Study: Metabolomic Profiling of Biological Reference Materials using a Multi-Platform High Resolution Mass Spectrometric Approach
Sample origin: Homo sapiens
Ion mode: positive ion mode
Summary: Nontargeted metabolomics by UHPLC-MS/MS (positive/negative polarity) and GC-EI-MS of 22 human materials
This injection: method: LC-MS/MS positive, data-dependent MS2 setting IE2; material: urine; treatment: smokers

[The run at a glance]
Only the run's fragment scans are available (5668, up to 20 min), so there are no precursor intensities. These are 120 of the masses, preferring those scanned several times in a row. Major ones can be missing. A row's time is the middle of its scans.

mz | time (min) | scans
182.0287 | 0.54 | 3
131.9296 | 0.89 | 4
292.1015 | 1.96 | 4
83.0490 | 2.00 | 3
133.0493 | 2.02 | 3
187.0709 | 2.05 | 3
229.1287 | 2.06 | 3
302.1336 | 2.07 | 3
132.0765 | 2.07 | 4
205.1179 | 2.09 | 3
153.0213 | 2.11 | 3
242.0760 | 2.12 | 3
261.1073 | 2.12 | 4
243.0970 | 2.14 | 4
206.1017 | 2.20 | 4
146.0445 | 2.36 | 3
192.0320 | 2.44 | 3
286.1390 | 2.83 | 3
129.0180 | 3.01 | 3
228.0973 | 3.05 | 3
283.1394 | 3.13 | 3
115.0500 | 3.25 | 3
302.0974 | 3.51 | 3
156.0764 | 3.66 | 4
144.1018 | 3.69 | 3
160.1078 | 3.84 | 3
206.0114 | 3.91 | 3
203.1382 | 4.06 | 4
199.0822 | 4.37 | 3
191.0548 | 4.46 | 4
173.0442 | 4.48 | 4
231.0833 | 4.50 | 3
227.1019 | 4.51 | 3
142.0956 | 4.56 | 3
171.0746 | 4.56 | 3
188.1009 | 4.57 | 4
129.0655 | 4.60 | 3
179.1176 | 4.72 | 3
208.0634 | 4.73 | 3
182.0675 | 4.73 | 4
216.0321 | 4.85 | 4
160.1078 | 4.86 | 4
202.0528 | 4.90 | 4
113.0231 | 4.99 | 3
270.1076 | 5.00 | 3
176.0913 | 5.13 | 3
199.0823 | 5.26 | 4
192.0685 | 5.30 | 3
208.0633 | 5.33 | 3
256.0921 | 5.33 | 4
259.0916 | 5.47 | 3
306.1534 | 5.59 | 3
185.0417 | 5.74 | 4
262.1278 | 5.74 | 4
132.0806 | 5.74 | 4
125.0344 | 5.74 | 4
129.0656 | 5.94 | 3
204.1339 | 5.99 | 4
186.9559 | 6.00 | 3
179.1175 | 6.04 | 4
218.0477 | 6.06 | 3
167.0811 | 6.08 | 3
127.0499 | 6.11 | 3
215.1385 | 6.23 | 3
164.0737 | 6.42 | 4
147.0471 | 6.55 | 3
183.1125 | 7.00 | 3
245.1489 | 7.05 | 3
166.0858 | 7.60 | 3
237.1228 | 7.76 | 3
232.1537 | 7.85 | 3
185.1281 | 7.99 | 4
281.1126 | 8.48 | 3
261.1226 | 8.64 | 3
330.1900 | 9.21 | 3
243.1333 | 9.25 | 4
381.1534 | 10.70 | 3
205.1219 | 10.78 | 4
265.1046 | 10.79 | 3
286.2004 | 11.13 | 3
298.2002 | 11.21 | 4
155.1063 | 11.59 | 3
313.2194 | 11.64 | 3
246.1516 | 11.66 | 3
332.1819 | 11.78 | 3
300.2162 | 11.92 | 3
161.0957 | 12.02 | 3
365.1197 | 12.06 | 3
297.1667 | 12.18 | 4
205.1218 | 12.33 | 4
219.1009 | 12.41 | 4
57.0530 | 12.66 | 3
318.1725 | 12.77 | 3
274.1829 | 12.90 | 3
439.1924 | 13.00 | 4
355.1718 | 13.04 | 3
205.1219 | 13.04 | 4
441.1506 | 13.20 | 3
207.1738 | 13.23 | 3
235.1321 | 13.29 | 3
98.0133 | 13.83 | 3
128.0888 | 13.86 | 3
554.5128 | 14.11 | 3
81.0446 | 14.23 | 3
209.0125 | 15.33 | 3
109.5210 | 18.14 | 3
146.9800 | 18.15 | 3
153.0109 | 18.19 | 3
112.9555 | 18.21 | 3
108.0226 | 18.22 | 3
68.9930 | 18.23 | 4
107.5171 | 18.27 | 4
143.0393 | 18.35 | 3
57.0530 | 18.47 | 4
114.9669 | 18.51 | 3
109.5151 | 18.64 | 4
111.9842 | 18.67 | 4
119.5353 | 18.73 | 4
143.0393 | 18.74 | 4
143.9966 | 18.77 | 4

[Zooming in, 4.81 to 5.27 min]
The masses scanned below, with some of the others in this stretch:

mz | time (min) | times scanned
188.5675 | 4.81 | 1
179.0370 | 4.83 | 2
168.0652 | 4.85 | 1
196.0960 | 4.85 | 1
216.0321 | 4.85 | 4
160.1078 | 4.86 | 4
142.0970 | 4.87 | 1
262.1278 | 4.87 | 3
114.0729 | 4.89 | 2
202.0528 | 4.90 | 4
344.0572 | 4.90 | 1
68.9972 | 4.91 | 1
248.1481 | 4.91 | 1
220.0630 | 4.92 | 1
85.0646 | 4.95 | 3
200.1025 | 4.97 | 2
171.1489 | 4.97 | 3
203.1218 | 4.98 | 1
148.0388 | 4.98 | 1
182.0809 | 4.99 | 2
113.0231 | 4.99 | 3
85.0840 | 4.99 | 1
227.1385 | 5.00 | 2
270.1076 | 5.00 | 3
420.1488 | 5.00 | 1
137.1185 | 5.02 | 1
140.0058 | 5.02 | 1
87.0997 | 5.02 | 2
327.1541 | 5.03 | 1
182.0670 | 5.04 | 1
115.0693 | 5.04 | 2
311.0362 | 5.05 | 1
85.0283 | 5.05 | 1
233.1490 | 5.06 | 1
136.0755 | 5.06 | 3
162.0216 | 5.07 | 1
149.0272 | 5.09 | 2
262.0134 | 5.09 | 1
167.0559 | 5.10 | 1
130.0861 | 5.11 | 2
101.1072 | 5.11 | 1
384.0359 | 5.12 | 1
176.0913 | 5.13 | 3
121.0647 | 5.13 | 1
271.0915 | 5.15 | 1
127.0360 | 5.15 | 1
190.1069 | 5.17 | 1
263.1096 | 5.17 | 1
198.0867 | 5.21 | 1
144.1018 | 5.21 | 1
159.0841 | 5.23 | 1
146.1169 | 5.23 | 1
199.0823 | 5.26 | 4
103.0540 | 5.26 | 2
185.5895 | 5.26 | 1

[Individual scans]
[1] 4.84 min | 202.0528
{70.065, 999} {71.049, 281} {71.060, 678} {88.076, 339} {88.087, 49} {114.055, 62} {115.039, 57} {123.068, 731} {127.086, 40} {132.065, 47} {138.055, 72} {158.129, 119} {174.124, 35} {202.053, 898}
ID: Likely formula C8H11NO3S ([M+H]+, ion C8H12NO3S+). Confidence 0.89.
Peak formulas, by exact mass:
70.065 C4H8N+
71.049 C4H7O+
88.076 C4H10NO+
114.055 C5H8NO2+ loss of C3H4OS
115.039 C5H7O3+ loss of C3H5NS
123.068 C7H9NO+•
132.065 C5H10NO3+ loss of C3H2S
138.055 C7H8NO2+ loss of CH4OS
202.053 C8H12NO3S+ precursor

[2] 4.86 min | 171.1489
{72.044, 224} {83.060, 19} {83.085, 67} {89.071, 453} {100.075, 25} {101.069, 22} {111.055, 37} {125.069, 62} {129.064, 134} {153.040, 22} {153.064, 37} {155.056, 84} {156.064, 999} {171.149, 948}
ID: Ion formula C9H19N2O+; adduct and structure open.

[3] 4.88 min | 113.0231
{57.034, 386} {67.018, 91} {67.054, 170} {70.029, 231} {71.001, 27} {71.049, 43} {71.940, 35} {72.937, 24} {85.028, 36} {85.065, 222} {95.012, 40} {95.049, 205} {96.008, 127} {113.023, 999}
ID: Likely formula C5H4O3 ([M+H]+, ion C5H5O3+).

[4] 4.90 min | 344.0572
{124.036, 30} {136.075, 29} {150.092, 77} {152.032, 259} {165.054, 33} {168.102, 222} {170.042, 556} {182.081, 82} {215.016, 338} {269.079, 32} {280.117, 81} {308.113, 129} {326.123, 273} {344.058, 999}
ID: Likely formula C11H15NO10 ([M+Na]+, ion C11H15NNaO10+). Confidence 0.97.
Chance of each structure for C11H15NO10 [M+Na]+:
O=C(O)CCC(NC(=O)CC(O)(CC(=O)O)C(=O)O)C(=O)O (11%)
O=C(O)CCC(NC(=O)C(O)(CC(=O)O)CC(=O)O)C(=O)O (10%)
NC(CCC(=O)OC(CC(=O)O)(CC(=O)O)C(=O)O)C(=O)O (8%)
NC(CCC(=O)O)C(=O)OC(CC(=O)O)(CC(=O)O)C(=O)O (8%)
NC(CCC(=O)O)C(=O)OC(=O)CC(O)(CC(=O)O)C(=O)O (6%)
other (57%)
Peak formulas, by exact mass:
124.036 C4H7NNaO2+
136.075 C8H10NO+
152.032 C5H7NNaO3+
165.054 C9H9O3+
170.042 C5H9NNaO4+
182.081 C9H12NO3+
215.016 C6H8NaO7+
344.058 C11H15NNaO10+ precursor

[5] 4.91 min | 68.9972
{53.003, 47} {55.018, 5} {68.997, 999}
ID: Ion formula probably C3HO2+. Possibly formed in the source.

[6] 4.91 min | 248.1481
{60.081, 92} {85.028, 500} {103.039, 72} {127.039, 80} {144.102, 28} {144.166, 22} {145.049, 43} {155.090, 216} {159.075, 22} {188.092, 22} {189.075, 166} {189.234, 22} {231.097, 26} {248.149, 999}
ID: CAR 4:0;O, C11H21NO5, [M+H]+; acylcarnitine by its class-specific fragments. The places of the oxygens and of any double bond are not determined.
Peak formulas, by exact mass:
60.081 C3H10N+
85.028 C4H5O2+
103.039 C4H7O3+
127.039 C6H7O3+
144.102 C7H14NO2+
145.049 C6H9O4+
188.092 C8H14NO4+ loss of C3H8O
189.075 C8H13O5+ loss of C3H9N
248.149 C11H22NO5+ precursor

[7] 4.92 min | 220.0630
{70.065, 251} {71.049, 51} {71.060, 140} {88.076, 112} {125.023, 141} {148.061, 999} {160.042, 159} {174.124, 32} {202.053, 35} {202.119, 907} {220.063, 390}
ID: Ion formula probably C8H14NO4S+. Another ion of the same compound would help confirm this.

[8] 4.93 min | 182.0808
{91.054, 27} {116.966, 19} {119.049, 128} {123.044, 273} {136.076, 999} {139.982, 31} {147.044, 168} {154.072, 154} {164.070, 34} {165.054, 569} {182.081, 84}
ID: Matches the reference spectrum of Tyrosine. Formula C9H11NO3, ion [M+H]+, structure NC(Cc1ccc(O)cc1)C(=O)O. A positional isomer or stereoisomer could give the same spectrum. Compound class: Organic acids and derivatives / Carboxylic acids and derivatives.
Peak formulas, by exact mass:
91.054 C7H7+ loss of C2H5NO3
119.049 C8H7O+ loss of CH5NO2
123.044 C7H7O2+ loss of C2H5NO
136.076 C8H10NO+ loss of CH2O2
147.044 C9H7O2+ loss of H2O + NH3
165.054 C9H9O3+ loss of NH3
182.081 C9H12NO3+ precursor

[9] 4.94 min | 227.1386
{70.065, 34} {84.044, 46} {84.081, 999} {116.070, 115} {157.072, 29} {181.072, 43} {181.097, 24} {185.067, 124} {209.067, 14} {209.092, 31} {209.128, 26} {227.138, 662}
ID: Likely formula C11H18N2O3 ([M+H]+, ion C11H19N2O3+). Confidence 0.96. Class: Carboxylic acids and derivatives.
Chance of each structure for C11H18N2O3 [M+H]+:
1-(piperidine-2-carbonyl)pyrrolidine-2-carboxylic acid, O=C(O)C1CCCN1C(=O)C1CCCCN1 (45%)
CC1CCNC1C(=O)N1CCCC1C(=O)O (4%)
other (51%)
Peak formulas, by exact mass:
84.044 C4H6NO+
84.081 C5H10N+
116.070 C5H10NO2+
227.138 C11H19N2O3+ precursor

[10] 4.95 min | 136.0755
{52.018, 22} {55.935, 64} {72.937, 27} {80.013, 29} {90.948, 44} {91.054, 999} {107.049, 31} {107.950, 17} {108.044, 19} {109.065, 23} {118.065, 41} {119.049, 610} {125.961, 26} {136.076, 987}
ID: Ion formula C8H10NO+; adduct and structure open. Possibly formed in the source. Confidence 1.00.
Peak formulas, by exact mass:
91.054 C7H7+ loss of CH3NO
118.065 C8H8N+ loss of H2O
119.049 C8H7O+ loss of NH3
136.076 C8H10NO+ precursor

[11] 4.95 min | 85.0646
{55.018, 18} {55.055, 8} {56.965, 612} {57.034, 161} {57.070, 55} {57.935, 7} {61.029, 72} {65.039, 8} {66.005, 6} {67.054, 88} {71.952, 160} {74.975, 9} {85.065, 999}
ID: Ion formula probably C5H9O+. Possibly formed in the source.

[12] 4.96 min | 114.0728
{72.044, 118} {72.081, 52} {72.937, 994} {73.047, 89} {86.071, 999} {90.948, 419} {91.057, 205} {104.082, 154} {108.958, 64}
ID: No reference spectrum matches. Formula: undetermined.

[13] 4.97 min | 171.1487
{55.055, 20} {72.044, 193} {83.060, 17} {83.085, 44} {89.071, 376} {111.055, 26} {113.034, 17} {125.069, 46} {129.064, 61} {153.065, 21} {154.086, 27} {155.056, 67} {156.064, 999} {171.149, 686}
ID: Ion formula C9H19N2O+; adduct and structure open.

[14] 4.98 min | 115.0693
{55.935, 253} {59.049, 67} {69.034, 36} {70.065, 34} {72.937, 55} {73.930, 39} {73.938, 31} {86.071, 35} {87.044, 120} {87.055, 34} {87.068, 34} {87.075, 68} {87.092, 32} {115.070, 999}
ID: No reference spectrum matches. Formula: undetermined. Losses from the precursor: CO to 87.075.

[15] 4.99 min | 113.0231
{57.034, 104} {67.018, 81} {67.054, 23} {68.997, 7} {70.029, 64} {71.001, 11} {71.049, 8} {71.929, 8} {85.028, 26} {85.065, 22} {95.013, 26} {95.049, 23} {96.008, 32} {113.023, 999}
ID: Likely formula C5H4O3 ([M+H]+, ion C5H5O3+). Confidence 0.95.
Peak formulas, by exact mass:
57.034 C3H5O+ loss of C2O2
67.018 C4H3O+ loss of CH2O2
68.997 C3HO2+ loss of C2H4O
85.028 C4H5O2+ loss of CO
95.013 C5H3O2+ loss of H2O
113.023 C5H5O3+ precursor

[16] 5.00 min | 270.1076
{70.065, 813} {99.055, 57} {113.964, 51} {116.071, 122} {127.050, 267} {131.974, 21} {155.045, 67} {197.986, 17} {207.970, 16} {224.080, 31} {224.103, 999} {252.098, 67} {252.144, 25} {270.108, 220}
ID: Likely formula C11H15N3O5 ([M+H]+, ion C11H16N3O5+). Confidence 0.99. Class: Carboxylic acids and derivatives.
Chance of each structure for C11H15N3O5 [M+H]+:
CN1CC(=O)N(CC(=O)N2CCCC2C(=O)O)C1=O (47%)
other (53%)
Peak formulas, by exact mass:
70.065 C4H8N+
99.055 C4H7N2O+
116.071 C5H10NO2+
127.050 C5H7N2O2+
155.045 C6H7N2O3+
224.103 C10H14N3O3+ loss of CH2O2
252.098 C11H14N3O4+ loss of H2O
270.108 C11H16N3O5+ precursor

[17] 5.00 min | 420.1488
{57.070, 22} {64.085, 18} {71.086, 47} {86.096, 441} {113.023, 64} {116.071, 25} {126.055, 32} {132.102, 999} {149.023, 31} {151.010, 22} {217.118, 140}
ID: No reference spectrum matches. Formula: undetermined. Small ions: 132.102 C6H14NO2+, 113.023 C5H5O3+, 86.096 C5H12N+.

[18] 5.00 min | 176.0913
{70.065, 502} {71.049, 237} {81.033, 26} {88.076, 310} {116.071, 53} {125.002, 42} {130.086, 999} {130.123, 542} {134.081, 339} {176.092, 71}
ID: Likely formula C7H13NO4 ([M+H]+, ion C7H14NO4+). Confidence 0.95. Class: Carboxylic acids and derivatives.
Peak formulas, by exact mass:
70.065 C4H8N+
71.049 C4H7O+
88.076 C4H10NO+ loss of C3H4O3
116.071 C5H10NO2+ loss of C2H4O2
130.086 C6H12NO2+ loss of CH2O2
134.081 C5H12NO3+ loss of C2H2O
176.092 C7H14NO4+ precursor

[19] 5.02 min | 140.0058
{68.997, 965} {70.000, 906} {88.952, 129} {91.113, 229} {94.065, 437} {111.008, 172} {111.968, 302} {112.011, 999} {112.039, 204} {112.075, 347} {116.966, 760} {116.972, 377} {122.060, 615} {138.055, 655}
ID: Ion formula C6H3O4+; adduct and structure open. The selected precursor is its M+1 isotope peak.

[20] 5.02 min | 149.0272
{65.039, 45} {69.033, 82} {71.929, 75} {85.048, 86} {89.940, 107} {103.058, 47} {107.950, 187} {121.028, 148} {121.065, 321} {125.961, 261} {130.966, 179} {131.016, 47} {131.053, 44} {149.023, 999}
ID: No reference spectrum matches. Formula: undetermined. Losses from the precursor: H2O to 131.016. Small ions: 69.033 C4H5O+.

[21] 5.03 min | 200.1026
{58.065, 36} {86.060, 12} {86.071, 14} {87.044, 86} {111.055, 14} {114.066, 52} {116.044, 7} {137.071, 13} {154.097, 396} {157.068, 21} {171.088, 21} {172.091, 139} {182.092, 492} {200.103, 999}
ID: Likely formula C8H13N3O3 ([M+H]+, ion C8H14N3O3+). Confidence 0.96. Class: Carboxylic acids and derivatives.
Chance of each structure for C8H13N3O3 [M+H]+:
4-(2-imino-3-methyl-5-oxoimidazolidin-1-yl)butanoic acid, CN1CC(=O)N(CCCC(=O)O)C1=N (20%)
CN1CC(=O)NC1=NCCCC(=O)O (in silico) (3%)
other (77%)
Peak formulas, by exact mass:
58.065 C3H8N+
87.044 C4H7O2+
114.066 C4H8N3O+ loss of C4H6O2
154.097 C7H12N3O+ loss of CH2O2
182.092 C8H12N3O2+ loss of H2O
200.103 C8H14N3O3+ precursor

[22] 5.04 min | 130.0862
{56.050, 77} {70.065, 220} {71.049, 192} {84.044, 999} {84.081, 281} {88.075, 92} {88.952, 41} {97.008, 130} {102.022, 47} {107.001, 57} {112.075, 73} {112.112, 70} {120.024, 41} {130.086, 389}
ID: Ion formula C6H12NO2+; adduct and structure open. Confidence 1.00. Class: Carboxylic acids and derivatives.
Peak formulas, by exact mass:
56.050 C3H6N+ loss of C3H6O2
70.065 C4H8N+ loss of C2H4O2
71.049 C4H7O+ loss of C2H5NO
84.044 C4H6NO+ loss of C2H6O
84.081 C5H10N+ loss of CH2O2
88.075 C4H10NO+ loss of C2H2O
112.075 C6H10NO+ loss of H2O
130.086 C6H12NO2+ precursor

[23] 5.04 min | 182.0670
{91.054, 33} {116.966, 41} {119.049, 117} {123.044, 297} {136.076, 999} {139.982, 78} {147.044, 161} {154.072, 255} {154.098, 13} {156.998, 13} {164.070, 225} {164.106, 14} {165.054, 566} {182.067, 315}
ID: Ion formula probably C6H8N5O2+. This spectrum alone may not be enough to confirm it.

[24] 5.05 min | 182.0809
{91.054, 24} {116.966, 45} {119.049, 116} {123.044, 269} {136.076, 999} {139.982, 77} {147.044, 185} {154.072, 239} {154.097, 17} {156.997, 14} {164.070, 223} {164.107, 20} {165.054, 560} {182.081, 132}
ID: Putatively Tyrosine (C9H11NO3, [M+H]+): NC(Cc1ccc(O)cc1)C(=O)O.
Peak formulas, by exact mass:
91.054 C7H7+ loss of C2H5NO3
119.049 C8H7O+ loss of CH5NO2
123.044 C7H7O2+ loss of C2H5NO
136.076 C8H10NO+ loss of CH2O2
147.044 C9H7O2+ loss of H2O + NH3
165.054 C9H9O3+ loss of NH3
182.081 C9H12NO3+ precursor

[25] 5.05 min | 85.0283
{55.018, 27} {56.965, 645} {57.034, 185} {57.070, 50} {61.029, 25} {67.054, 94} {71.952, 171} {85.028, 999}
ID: Likely formula C4H4O2 ([M+H]+, ion C4H5O2+).

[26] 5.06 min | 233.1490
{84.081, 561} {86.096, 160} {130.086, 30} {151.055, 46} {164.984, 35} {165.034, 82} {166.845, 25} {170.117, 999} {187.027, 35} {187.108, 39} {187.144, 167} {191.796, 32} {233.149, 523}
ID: Likely formula C10H20N2O4 ([M+H]+, ion C10H21N2O4+). Confidence 0.94. Class: Carboxylic acids and derivatives.
Chance of each structure for C10H20N2O4 [M+H]+:
CCC(NC(CCCCN)C(=O)O)C(=O)O (10%)
NCCCCCNC(CCC(=O)O)C(=O)O (in silico) (5%)
other (85%)
Peak formulas, by exact mass:
84.081 C5H10N+
86.096 C5H12N+
170.117 C9H16NO2+ loss of CH5NO2
187.144 C9H19N2O2+ loss of CH2O2
233.149 C10H21N2O4+ precursor

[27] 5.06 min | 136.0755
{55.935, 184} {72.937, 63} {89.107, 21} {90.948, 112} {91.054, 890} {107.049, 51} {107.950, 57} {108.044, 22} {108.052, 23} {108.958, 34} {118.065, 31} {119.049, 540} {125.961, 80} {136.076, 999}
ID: Ion formula C8H10NO+; adduct and structure open. Possibly formed in the source. Confidence 1.00.
Peak formulas, by exact mass:
91.054 C7H7+ loss of CH3NO
107.049 C7H7O+ loss of CH3N
119.049 C8H7O+ loss of NH3
136.076 C8H10NO+ precursor

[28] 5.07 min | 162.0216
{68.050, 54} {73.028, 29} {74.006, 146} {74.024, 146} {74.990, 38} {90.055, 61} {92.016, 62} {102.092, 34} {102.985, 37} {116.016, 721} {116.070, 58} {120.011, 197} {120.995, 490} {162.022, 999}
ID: Ion formula C5H8NO3S+; adduct and structure open. Confidence 1.00.
Peak formulas, by exact mass:
68.050 C4H6N+ loss of CH2O3S
73.028 C3H5O2+ loss of C2H3NOS
74.006 C2H4NS+ loss of C3H4O3
74.024 C2H4NO2+ loss of C3H4OS
74.990 C2H3OS+ loss of C3H5NO2
90.055 C3H8NO2+ loss of C2OS
92.016 C2H6NOS+ loss of C3H2O2
102.985 C3H3O2S+ loss of C2H5NO
116.016 C4H6NOS+ loss of CH2O2
120.011 C3H6NO2S+ loss of C2H2O
120.995 C3H5O3S+ loss of C2H3N
162.022 C5H8NO3S+ precursor

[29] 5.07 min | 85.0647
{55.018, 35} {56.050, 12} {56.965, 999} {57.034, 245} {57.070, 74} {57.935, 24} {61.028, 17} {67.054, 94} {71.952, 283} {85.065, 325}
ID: Likely formula C5H8O ([M+H]+, ion C5H9O+).

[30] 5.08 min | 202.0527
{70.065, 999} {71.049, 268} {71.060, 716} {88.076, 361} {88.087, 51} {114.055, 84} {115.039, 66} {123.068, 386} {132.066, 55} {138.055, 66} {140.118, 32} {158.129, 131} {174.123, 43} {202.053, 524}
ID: Likely formula C8H11NO3S ([M+H]+, ion C8H12NO3S+). Confidence 0.89.
Peak formulas, by exact mass:
70.065 C4H8N+
71.049 C4H7O+
88.076 C4H10NO+
114.055 C5H8NO2+ loss of C3H4OS
115.039 C5H7O3+ loss of C3H5NS
123.068 C7H9NO+•
132.066 C5H10NO3+ loss of C3H2S
138.055 C7H8NO2+ loss of CH4OS
202.053 C8H12NO3S+ precursor

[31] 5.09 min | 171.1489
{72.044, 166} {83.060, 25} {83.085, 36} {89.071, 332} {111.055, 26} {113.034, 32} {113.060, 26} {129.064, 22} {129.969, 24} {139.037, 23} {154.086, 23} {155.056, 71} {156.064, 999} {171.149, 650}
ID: Ion formula C9H19N2O+; adduct and structure open.

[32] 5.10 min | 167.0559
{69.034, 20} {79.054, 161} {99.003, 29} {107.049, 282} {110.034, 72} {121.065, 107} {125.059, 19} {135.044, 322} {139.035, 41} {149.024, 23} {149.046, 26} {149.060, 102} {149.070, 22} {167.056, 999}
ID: Ion formula probably C6H7N4O2+. Another ion of the same compound would help confirm this.

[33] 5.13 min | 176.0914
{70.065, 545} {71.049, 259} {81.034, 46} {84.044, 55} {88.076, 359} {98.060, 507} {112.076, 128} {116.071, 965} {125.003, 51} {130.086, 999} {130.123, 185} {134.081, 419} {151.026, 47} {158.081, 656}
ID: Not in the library, but it fragments like a known compound (CC(=O)NC(C(=O)O)C(C)O) offset by +14.0157 = +CH2. (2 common, 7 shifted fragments) Ion C7H14NO4+, neutral C7H13NO4. Reads as one more CH2 (methylated form or homolog). Treat the relationship as a lead only.
Peak formulas, by exact mass:
70.065 C4H8N+
71.049 C4H7O+
84.044 C4H6NO+ loss of C3H8O3
88.076 C4H10NO+ loss of C3H4O3
98.060 C5H8NO+ loss of C2H6O3
112.076 C6H10NO+ loss of CH2O2 + H2O
116.071 C5H10NO2+ loss of C2H4O2
130.086 C6H12NO2+ loss of CH2O2
134.081 C5H12NO3+ loss of C2H2O
158.081 C7H12NO3+ loss of H2O

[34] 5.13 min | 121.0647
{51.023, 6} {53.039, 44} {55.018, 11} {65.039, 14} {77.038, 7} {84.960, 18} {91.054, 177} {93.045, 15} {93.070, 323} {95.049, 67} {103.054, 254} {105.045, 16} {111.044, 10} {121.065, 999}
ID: Ion formula C8H9O+; adduct and structure open. Confidence 1.00. Class: Benzene and substituted derivatives.
Peak formulas, by exact mass:
53.039 C4H5+ loss of C4H4O
65.039 C5H5+ loss of C3H4O
91.054 C7H7+ loss of CH2O
93.070 C7H9+ loss of CO
95.049 C6H7O+ loss of C2H2
103.054 C8H7+ loss of H2O
121.065 C8H9O+ precursor

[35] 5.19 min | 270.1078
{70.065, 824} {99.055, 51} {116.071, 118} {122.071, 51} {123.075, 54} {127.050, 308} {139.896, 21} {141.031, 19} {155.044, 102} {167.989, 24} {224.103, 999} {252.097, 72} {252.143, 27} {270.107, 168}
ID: Likely formula C11H15N3O5 ([M+H]+, ion C11H16N3O5+). Confidence 0.99. Class: Carboxylic acids and derivatives.
Chance of each structure for C11H15N3O5 [M+H]+:
CN1CC(=O)N(CC(=O)N2CCCC2C(=O)O)C1=O (47%)
other (53%)
Peak formulas, by exact mass:
70.065 C4H8N+
99.055 C4H7N2O+
116.071 C5H10NO2+
122.071 C6H8N3+
127.050 C5H7N2O2+
155.044 C6H7N2O3+
224.103 C10H14N3O3+ loss of CH2O2
252.097 C11H14N3O4+ loss of H2O
270.107 C11H16N3O5+ precursor

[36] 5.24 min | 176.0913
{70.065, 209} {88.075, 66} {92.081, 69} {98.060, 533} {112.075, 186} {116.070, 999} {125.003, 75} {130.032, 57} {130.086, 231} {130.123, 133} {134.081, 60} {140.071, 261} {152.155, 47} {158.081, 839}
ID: Likely formula C7H13NO4 ([M+H]+, ion C7H14NO4+). Confidence 0.98. Class: Carboxylic acids and derivatives.
Peak formulas, by exact mass:
70.065 C4H8N+
88.075 C4H10NO+ loss of C3H4O3
98.060 C5H8NO+ loss of C2H6O3
112.075 C6H10NO+ loss of CH2O2 + H2O
116.070 C5H10NO2+ loss of C2H4O2
130.086 C6H12NO2+ loss of CH2O2
134.081 C5H12NO3+ loss of C2H2O
140.071 C7H10NO2+ loss of 2 H2O
158.081 C7H12NO3+ loss of H2O

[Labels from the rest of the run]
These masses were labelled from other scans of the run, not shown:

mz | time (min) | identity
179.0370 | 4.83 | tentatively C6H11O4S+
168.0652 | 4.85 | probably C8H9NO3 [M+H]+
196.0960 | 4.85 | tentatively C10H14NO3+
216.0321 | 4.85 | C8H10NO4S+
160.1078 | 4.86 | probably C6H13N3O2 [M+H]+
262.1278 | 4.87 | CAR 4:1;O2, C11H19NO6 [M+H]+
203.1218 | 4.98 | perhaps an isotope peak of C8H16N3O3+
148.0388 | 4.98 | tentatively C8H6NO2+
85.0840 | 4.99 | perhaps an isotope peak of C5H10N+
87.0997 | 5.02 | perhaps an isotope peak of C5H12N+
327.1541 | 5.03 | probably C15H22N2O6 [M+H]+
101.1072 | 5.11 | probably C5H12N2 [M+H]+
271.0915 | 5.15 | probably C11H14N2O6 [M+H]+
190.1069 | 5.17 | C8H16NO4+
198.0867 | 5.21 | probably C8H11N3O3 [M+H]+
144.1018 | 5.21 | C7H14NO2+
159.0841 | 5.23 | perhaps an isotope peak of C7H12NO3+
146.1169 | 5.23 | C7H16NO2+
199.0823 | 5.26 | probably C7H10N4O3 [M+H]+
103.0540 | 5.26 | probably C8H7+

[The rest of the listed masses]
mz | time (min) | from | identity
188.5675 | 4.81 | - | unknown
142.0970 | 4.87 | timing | probably [M+H-H2O]+ of the molecule that gives 160.1078 (C6H13N3O2)
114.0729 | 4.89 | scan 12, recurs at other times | unknown (perhaps background, or a peak's tail)
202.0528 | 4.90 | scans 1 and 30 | probably C8H11NO3S [M+H]+
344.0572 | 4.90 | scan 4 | probably C11H15NO10 [M+Na]+
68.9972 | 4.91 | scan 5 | tentatively C3HO2+
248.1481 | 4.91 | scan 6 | CAR 4:0;O, C11H21NO5 [M+H]+
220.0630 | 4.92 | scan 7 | tentatively C8H14NO4S+
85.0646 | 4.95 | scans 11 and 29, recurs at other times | probably C5H8O [M+H]+ (perhaps background, or a peak's tail)
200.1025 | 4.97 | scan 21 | probably C8H13N3O3 [M+H]+
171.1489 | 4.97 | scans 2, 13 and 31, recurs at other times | probably C9H19N2O+ (perhaps background, or a peak's tail)
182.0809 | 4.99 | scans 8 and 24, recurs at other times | putatively Tyrosine, C9H11NO3 [M+H]+ (perhaps background, or a peak's tail)
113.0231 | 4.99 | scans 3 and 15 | probably C5H4O3 [M+H]+
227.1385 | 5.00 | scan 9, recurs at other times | probably C11H18N2O3 [M+H]+ (perhaps background, or a peak's tail)
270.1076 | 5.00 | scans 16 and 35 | probably C11H15N3O5 [M+H]+
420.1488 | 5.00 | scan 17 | unknown
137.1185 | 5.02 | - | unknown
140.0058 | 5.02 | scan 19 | perhaps an isotope peak of C6H3O4+
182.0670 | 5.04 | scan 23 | tentatively C6H8N5O2+
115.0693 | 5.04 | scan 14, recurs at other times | unknown (perhaps background, or a peak's tail)
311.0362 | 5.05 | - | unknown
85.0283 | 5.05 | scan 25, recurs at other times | probably C4H4O2 [M+H]+ (perhaps background, or a peak's tail)
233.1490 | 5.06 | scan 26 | probably C10H20N2O4 [M+H]+
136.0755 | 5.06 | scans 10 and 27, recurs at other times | C8H10NO+ (perhaps background, or a peak's tail)
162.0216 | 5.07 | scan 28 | C5H8NO3S+
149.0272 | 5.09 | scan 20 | unknown
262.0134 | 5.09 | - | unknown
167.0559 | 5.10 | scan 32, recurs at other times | tentatively C6H7N4O2+ (perhaps background, or a peak's tail)
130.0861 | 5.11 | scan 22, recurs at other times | C6H12NO2+ (perhaps background, or a peak's tail)
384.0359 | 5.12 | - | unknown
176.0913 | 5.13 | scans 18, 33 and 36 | probably C7H13NO4 [M+H]+
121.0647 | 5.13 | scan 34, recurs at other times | C8H9O+ (perhaps background, or a peak's tail)
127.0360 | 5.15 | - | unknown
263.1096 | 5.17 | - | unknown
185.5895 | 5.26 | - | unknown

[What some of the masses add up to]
- At 4.86 min, 2 masses probably come from one molecule, C6H13N3O2: 160.1078 [M+H]+ and 142.0970 [M+H-H2O]+.